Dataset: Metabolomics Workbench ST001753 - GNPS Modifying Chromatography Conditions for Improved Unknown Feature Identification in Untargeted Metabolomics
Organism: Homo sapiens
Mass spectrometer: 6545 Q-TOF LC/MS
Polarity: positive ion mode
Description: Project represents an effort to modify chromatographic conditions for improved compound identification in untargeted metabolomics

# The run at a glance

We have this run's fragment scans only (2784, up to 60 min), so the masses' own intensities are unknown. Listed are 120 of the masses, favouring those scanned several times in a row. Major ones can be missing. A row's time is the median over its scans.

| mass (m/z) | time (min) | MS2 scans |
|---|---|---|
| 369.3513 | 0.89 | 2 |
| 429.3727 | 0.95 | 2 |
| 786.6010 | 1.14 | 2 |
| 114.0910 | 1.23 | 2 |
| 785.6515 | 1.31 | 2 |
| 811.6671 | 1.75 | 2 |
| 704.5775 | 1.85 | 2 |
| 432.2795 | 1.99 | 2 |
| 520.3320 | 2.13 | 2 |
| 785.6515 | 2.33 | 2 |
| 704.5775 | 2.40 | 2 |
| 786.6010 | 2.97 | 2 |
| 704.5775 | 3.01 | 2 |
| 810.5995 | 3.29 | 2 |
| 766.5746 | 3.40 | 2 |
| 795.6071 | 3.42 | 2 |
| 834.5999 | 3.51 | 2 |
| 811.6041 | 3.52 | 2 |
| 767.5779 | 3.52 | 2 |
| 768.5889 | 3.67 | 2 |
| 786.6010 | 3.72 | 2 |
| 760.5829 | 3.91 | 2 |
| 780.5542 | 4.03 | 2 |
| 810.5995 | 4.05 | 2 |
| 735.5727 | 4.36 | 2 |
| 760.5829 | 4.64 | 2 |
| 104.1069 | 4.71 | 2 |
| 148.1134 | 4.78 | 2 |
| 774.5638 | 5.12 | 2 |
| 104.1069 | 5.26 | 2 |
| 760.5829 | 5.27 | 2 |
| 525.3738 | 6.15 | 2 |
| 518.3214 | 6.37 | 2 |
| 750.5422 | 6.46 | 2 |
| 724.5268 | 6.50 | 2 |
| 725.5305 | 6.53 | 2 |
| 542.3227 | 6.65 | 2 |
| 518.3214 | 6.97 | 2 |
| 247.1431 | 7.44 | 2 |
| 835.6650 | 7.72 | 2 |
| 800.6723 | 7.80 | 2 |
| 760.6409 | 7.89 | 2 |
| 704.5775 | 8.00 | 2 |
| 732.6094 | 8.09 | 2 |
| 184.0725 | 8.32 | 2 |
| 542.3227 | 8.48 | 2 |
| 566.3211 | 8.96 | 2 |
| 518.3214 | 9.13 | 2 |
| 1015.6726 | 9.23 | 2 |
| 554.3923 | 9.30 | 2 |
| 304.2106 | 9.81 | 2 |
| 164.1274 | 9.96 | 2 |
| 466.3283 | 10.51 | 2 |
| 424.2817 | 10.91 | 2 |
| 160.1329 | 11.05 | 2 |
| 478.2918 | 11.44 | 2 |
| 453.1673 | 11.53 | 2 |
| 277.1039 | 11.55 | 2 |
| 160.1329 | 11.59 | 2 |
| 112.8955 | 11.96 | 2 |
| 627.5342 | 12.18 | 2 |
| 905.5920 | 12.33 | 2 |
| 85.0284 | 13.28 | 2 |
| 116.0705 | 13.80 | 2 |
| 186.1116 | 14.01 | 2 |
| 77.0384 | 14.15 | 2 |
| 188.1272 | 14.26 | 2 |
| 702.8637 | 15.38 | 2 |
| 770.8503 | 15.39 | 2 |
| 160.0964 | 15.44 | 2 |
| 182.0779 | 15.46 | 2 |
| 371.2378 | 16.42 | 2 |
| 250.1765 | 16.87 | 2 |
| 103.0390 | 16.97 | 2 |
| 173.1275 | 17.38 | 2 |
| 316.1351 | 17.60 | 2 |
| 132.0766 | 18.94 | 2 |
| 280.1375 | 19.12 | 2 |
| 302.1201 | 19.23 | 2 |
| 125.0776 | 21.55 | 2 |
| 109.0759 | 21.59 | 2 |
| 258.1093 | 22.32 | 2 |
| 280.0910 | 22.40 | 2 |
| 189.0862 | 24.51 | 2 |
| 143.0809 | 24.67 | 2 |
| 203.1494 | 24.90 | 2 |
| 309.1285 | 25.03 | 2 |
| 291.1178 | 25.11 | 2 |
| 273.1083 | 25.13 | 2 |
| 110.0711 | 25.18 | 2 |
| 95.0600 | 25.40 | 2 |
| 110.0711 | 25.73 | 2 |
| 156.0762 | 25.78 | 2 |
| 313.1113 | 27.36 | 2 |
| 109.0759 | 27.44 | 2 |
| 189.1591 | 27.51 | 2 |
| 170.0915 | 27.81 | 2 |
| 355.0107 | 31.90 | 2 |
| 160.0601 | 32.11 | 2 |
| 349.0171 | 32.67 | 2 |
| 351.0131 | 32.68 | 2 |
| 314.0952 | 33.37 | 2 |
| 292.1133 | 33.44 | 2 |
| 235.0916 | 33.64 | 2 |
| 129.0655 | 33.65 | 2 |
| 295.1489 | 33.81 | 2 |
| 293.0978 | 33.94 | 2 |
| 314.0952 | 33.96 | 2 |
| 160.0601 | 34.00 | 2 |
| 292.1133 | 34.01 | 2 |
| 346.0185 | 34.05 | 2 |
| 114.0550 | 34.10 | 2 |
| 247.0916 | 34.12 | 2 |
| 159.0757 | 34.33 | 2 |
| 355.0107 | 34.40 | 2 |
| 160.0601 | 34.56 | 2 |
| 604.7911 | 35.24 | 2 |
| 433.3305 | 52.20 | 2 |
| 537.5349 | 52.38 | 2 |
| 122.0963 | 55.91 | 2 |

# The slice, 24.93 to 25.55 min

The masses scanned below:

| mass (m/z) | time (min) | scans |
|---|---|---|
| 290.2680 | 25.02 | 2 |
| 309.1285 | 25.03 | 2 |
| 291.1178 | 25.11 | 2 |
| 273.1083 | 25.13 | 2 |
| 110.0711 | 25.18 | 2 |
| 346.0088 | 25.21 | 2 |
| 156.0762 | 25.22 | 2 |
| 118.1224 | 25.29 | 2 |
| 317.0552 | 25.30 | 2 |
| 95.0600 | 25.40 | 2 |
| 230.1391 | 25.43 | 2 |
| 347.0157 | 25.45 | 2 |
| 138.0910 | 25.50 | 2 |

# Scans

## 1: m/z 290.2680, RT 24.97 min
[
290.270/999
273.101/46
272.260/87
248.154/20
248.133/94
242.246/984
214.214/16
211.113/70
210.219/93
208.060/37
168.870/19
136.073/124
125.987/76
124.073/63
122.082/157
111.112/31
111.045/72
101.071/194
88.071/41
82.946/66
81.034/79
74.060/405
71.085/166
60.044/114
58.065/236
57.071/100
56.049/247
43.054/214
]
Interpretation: [M+H]+ of C16H35NO3; a weak lead is N,N-bis(2-hydroxyethyl)dodecan-1-amine oxide, CCCCCCCCCCCC[N+]([O-])(CCO)CCO or something close to it.
Fragment ions:
  290.270 precursor
  242.246 C15H32NO+ loss of CH4O2
  122.082 C4H12NO3+ loss of C12H24
  81.034 C5H5O+
  74.060 C3H8NO+
  71.085 C5H11+
  60.044 C2H6NO+
  58.065 C3H8N+
  57.071 C4H9+
  56.049 C3H6N+
  43.054 C3H7+

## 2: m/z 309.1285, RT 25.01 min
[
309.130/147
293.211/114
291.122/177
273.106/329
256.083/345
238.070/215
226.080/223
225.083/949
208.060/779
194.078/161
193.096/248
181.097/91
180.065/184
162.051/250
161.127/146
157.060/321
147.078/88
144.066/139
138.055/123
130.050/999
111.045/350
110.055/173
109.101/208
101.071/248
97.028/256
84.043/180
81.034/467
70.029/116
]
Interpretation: Ion C11H21N2O8+, likely [M+H]+ of C11H20N2O8; structure open.
Fragment ions:
  309.130 precursor
  273.106 C11H17N2O6+ loss of 2 H2O
  256.083 C11H14NO6+ loss of 2 H2O + NH3
  238.070 C11H12NO5+
  208.060 C10H10NO4+
  193.096 C10H13N2O2+
  181.097 C9H13N2O2+
  180.065 C9H10NO3+
  161.127 C7H17N2O2+ loss of C4H4O6
  157.060 C6H9N2O3+ loss of C5H12O5
  144.066 C6H10NO3+ loss of C5H11NO5
  138.055 C7H8NO2+
  130.050 C5H8NO3+ loss of C6H13NO5
  111.045 C6H7O2+ loss of C5H14N2O6
  109.101 C8H13+
  101.071 C4H9N2O+
  97.028 C5H5O2+
  84.043 C4H6NO+
  70.029 C3H4NO+
Possible structures for C11H20N2O8 [M+H]+ (probability):
  NC(=O)CCC(NCC(=O)C(O)C(O)C(O)CO)C(=O)O, p=0.45
  NC(=O)CCC(NC(C=O)C(O)C(O)C(O)CO)C(=O)O (in silico), p=0.03
  something else, p=0.52

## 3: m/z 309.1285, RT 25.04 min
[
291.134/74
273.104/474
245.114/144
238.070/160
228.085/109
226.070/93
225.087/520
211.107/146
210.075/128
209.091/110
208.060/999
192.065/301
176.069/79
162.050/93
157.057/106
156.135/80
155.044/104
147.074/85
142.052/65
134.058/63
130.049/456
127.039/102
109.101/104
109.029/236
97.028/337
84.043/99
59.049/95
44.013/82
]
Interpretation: Ion C11H21N2O8+, likely [M+H]+ of C11H20N2O8; structure open.
Fragment ions:
  245.114 C10H17N2O5+ loss of CH2O2 + H2O
  238.070 C11H12NO5+
  226.070 C10H12NO5+
  225.087 C10H13N2O4+
  211.107 C10H15N2O3+
  210.075 C10H12NO4+
  209.091 C10H13N2O3+
  208.060 C10H10NO4+
  192.065 C10H10NO3+
  176.069 C10H10NO2+
  155.044 C6H7N2O3+
  130.049 C5H8NO3+ loss of C6H13NO5
  127.039 C6H7O3+ loss of C5H14N2O5
  109.101 C8H13+
  109.029 C6H5O2+
  97.028 C5H5O2+
  84.043 C4H6NO+
  59.049 C3H7O+
  44.013 CH2NO+
Possible structures for C11H20N2O8 [M+H]+ (probability):
  NC(=O)CCC(NCC(=O)C(O)C(O)C(O)CO)C(=O)O, p=0.45
  NC(=O)CCC(NC(C=O)C(O)C(O)C(O)CO)C(=O)O (in silico), p=0.03
  something else, p=0.52

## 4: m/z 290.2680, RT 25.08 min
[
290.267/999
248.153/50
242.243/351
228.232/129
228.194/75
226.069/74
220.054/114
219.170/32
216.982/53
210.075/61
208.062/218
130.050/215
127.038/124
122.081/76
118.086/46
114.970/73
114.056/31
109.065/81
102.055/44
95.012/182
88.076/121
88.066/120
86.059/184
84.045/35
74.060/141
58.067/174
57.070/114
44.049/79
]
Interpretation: Ion formula probably C16H36NO3+.

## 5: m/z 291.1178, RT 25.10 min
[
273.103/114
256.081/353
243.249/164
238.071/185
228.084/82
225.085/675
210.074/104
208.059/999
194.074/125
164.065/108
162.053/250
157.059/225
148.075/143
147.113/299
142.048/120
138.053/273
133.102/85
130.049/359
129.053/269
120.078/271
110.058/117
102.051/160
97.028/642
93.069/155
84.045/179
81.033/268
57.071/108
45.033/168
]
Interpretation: Ion formula probably C11H19N2O7+. Class: Carboxylic acids and derivatives.
Fragment ions:
  256.081 C11H14NO6+ loss of H2O + NH3
  238.071 C11H12NO5+ loss of 2 H2O + NH3
  210.074 C10H12NO4+
  208.059 C10H10NO4+
  148.075 C9H10NO+
  147.113 C6H15N2O2+ loss of C5H4O5
  97.028 C5H5O2+ loss of C6H14N2O5
  93.069 C7H9+ loss of C4H10N2O7
  84.045 C4H6NO+
  81.033 C5H5O+
  45.033 C2H5O+
Possible structures for C11H18N2O7 [M+H]+ (probability):
  Chrysopine, NC(=O)CCC1NCC2(OCC(O)C(O)C2O)OC1=O, p=0.15
  something else, p=0.85

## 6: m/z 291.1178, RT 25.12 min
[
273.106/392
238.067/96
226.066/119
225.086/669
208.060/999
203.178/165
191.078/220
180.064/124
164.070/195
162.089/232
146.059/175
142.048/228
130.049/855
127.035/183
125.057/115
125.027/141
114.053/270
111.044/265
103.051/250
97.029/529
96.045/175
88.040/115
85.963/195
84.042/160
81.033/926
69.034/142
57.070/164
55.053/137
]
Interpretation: Losses from the precursor: H2O to 273.106, C8H13NO5 to 88.040. Small ions: 111.044 C6H7O2+, 97.029 C5H5O2+, 96.045 C5H6NO+, 88.040 C3H6NO2+, 69.034 C4H5O+, 57.070 C4H9+, 55.053 C4H7+.

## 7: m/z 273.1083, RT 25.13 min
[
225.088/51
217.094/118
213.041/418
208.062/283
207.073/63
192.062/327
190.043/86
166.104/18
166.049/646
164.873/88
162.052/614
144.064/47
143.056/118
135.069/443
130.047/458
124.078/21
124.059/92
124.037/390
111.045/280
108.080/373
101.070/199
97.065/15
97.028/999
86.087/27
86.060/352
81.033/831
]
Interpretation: Small ions: 111.045 C6H7O2+, 108.080 C7H10N+, 101.070 C4H9N2O+, 86.060 C4H8NO+.

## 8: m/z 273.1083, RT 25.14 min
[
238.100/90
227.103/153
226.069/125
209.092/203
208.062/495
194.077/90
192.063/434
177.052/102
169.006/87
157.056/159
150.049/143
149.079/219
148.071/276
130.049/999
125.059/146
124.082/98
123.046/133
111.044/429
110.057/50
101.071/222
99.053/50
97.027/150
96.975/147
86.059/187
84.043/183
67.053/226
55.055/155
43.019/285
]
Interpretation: Ion formula probably C11H17N2O6+.
Fragment ions:
  227.103 C10H15N2O4+ loss of CH2O2
  226.069 C10H12NO5+ loss of CH5NO
  209.092 C10H13N2O3+ loss of CH2O2 + H2O
  130.049 C5H8NO3+ loss of C6H9NO3
  125.059 C7H9O2+ loss of C4H8N2O4
  111.044 C6H7O2+ loss of C5H10N2O4
  101.071 C4H9N2O+ loss of C7H8O5
  97.027 C5H5O2+ loss of C6H12N2O4
  86.059 C4H8NO+ loss of C7H9NO5
  67.053 C5H7+
  55.055 C4H7+
  43.019 C2H3O+

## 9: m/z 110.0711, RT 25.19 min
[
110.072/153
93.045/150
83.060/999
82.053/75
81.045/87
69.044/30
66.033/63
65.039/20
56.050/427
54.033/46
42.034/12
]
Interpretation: Composition C5H8N3+; not identified further.
Fragment ions:
  110.072 precursor
  93.045 C5H5N2+ loss of NH3
  83.060 C4H7N2+ loss of HCN
  81.045 C4H5N2+ loss of CH3N
  56.050 C3H6N+ loss of C2H2N2
  54.033 C3H4N+ loss of C2H4N2

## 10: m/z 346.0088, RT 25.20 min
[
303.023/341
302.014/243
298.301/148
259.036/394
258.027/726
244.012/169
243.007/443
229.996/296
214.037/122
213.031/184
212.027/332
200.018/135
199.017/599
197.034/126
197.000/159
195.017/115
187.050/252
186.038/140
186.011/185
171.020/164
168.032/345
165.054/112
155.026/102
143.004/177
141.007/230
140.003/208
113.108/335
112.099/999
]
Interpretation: Small ions: 113.108 C6H13N2+.

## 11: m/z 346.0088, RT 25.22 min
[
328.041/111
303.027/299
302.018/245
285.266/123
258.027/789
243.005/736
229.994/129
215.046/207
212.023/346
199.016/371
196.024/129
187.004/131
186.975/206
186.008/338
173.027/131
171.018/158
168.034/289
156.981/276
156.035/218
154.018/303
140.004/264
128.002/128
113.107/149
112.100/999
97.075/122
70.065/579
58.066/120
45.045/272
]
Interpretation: Losses from the precursor: CO2 to 302.018. Small ions: 113.107 C6H13N2+, 70.065 C4H8N+, 58.066 C3H8N+.

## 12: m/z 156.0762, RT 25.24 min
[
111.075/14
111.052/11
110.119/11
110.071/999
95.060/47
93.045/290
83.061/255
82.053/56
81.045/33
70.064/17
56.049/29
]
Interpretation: [M+H]+, C6H9N3O2, NC(Cc1cnc[nH]1)C(=O)O, histidine [level 2].
Fragment ions:
  110.071 C5H8N3+ histidine immonium
  95.060 C5H7N2+ loss of CH3NO2
  93.045 C5H5N2+ loss of CH5NO2
  83.061 C4H7N2+ (piece *Cc1cnc[nH]1)
  81.045 C4H5N2+ (piece *Cc1cnc[nH]1)
  56.049 C3H6N+ loss of C3H4N2O2

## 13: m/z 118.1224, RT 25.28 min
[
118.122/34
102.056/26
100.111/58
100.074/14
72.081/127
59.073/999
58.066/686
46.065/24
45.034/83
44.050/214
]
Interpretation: Likely N,N-Diethylethanolamine, CCN(CC)CCO (C6H15NO, [M+H]+).
Fragment ions:
  118.122 precursor
  100.111 C6H14N+ loss of H2O
  72.081 C4H10N+ loss of C2H6O
  58.066 C3H8N+ loss of C3H8O
  45.034 C2H5O+ loss of C4H11N
  44.050 C2H6N+ loss of C4H10O
Possible structures for C6H15NO [M+H]+ (probability):
  N,N-Diethylethanolamine, CCN(CC)CCO, p=0.80
  something else, p=0.20

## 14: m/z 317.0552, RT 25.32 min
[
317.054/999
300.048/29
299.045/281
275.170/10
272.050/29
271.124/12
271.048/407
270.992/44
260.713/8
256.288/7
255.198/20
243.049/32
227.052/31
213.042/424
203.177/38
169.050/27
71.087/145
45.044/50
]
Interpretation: Losses from the precursor: H2O to 299.045. Formula candidates: C15H10FN2O5+, score 0.58; C10H13N4O6S+, score 0.12. If right, neutral C15H9FN2O5, [M+H]+.

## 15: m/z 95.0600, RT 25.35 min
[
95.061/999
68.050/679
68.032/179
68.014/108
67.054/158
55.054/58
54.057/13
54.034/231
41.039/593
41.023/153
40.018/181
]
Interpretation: Composition C5H7N2+; not identified further.
Fragment ions:
  95.061 precursor
  68.050 C4H6N+ loss of HCN
  55.054 C4H7+ loss of CN2
  54.034 C3H4N+ loss of C2H3N
  41.039 C3H5+ loss of C2H2N2
  40.018 C2H2N+ loss of C3H5N

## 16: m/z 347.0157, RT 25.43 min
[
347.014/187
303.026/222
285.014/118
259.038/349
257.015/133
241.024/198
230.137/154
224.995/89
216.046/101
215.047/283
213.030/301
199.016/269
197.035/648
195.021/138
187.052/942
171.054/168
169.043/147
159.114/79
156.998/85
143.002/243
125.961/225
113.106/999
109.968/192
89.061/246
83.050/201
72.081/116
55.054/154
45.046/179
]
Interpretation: Losses from the precursor: CO2 to 303.026. Small ions: 113.106 C6H13N2+, 83.050 C5H7O+, 72.081 C4H10N+, 55.054 C4H7+.

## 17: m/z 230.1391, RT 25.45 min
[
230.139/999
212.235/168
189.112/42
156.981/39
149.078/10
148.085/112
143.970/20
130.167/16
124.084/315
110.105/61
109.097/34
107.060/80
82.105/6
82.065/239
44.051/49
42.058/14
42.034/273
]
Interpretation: Ion formula probably C12H16N5+. This spectrum alone may not be enough to confirm it.

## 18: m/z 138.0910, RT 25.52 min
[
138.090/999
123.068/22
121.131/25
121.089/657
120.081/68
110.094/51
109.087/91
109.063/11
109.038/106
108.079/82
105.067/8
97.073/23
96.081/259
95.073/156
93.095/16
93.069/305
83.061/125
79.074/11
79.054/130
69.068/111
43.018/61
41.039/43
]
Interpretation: Ion C8H12NO+, likely [M+H]+ of C8H11NO; structure open.
Fragment ions:
  138.090 precursor
  121.089 C8H11N+•
  120.081 C8H10N+ loss of H2O
  96.081 C6H10N+ loss of C2H2O
  93.069 C7H9+ loss of CH3NO
  79.054 C6H7+ loss of C2H5NO
  43.018 C2H3O+ loss of C6H9N
  41.039 C3H5+ loss of C5H7NO
Possible structures (probability):
  2,4,6-Trimethylpyridine 1-oxide, Cc1cc(C)[n+]([O-])c(C)c1 as [M+H]+, p=0.25
  1-hydroxy-2,4,5-trimethylpyridin-1-ium, Cc1cc(C)[n+](O)cc1C as [M]+, p=0.13
  1-hydroxy-2,3,6-trimethylpyridin-1-ium, Cc1ccc(C)[n+](O)c1C as [M]+, p=0.09
  1-hydroxy-2,3,4-trimethylpyridin-1-ium, Cc1cc[n+](O)c(C)c1C as [M]+, p=0.07
  2,3,5-trimethyl-1-oxidopyridin-1-ium, Cc1cc(C)c(C)[n+]([O-])c1 as [M+H]+, p=0.04
  something else, p=0.42

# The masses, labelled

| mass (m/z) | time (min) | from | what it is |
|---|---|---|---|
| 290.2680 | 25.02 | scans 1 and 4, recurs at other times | tentatively N,N-bis(2-hydroxyethyl)dodecan-1-amine oxide or an isomer, C16H35NO3 [M+H]+, usually a lab contaminant (perhaps background, or a peak's tail) |
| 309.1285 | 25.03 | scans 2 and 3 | probably C11H20N2O8 [M+H]+ |
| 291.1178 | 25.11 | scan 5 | tentatively C11H19N2O7+ |
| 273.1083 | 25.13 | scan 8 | tentatively C11H17N2O6+ |
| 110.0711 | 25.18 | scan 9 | C5H8N3+ |
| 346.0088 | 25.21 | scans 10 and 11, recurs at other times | unassigned (perhaps background, or a peak's tail) |
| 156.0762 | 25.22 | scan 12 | putatively histidine, C6H9N3O2 [M+H]+ |
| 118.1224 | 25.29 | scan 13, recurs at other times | likely N,N-Diethylethanolamine, C6H15NO [M+H]+, usually a lab contaminant (perhaps background, or a peak's tail) |
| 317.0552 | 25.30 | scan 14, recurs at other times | unassigned (perhaps background, or a peak's tail) |
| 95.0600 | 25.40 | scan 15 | C5H7N2+ |
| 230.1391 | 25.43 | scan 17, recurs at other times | tentatively C12H16N5+ (perhaps background, or a peak's tail) |
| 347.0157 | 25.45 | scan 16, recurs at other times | unassigned (perhaps background, or a peak's tail) |
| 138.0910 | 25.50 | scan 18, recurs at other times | probably C8H11NO [M+H]+ (perhaps background, or a peak's tail) |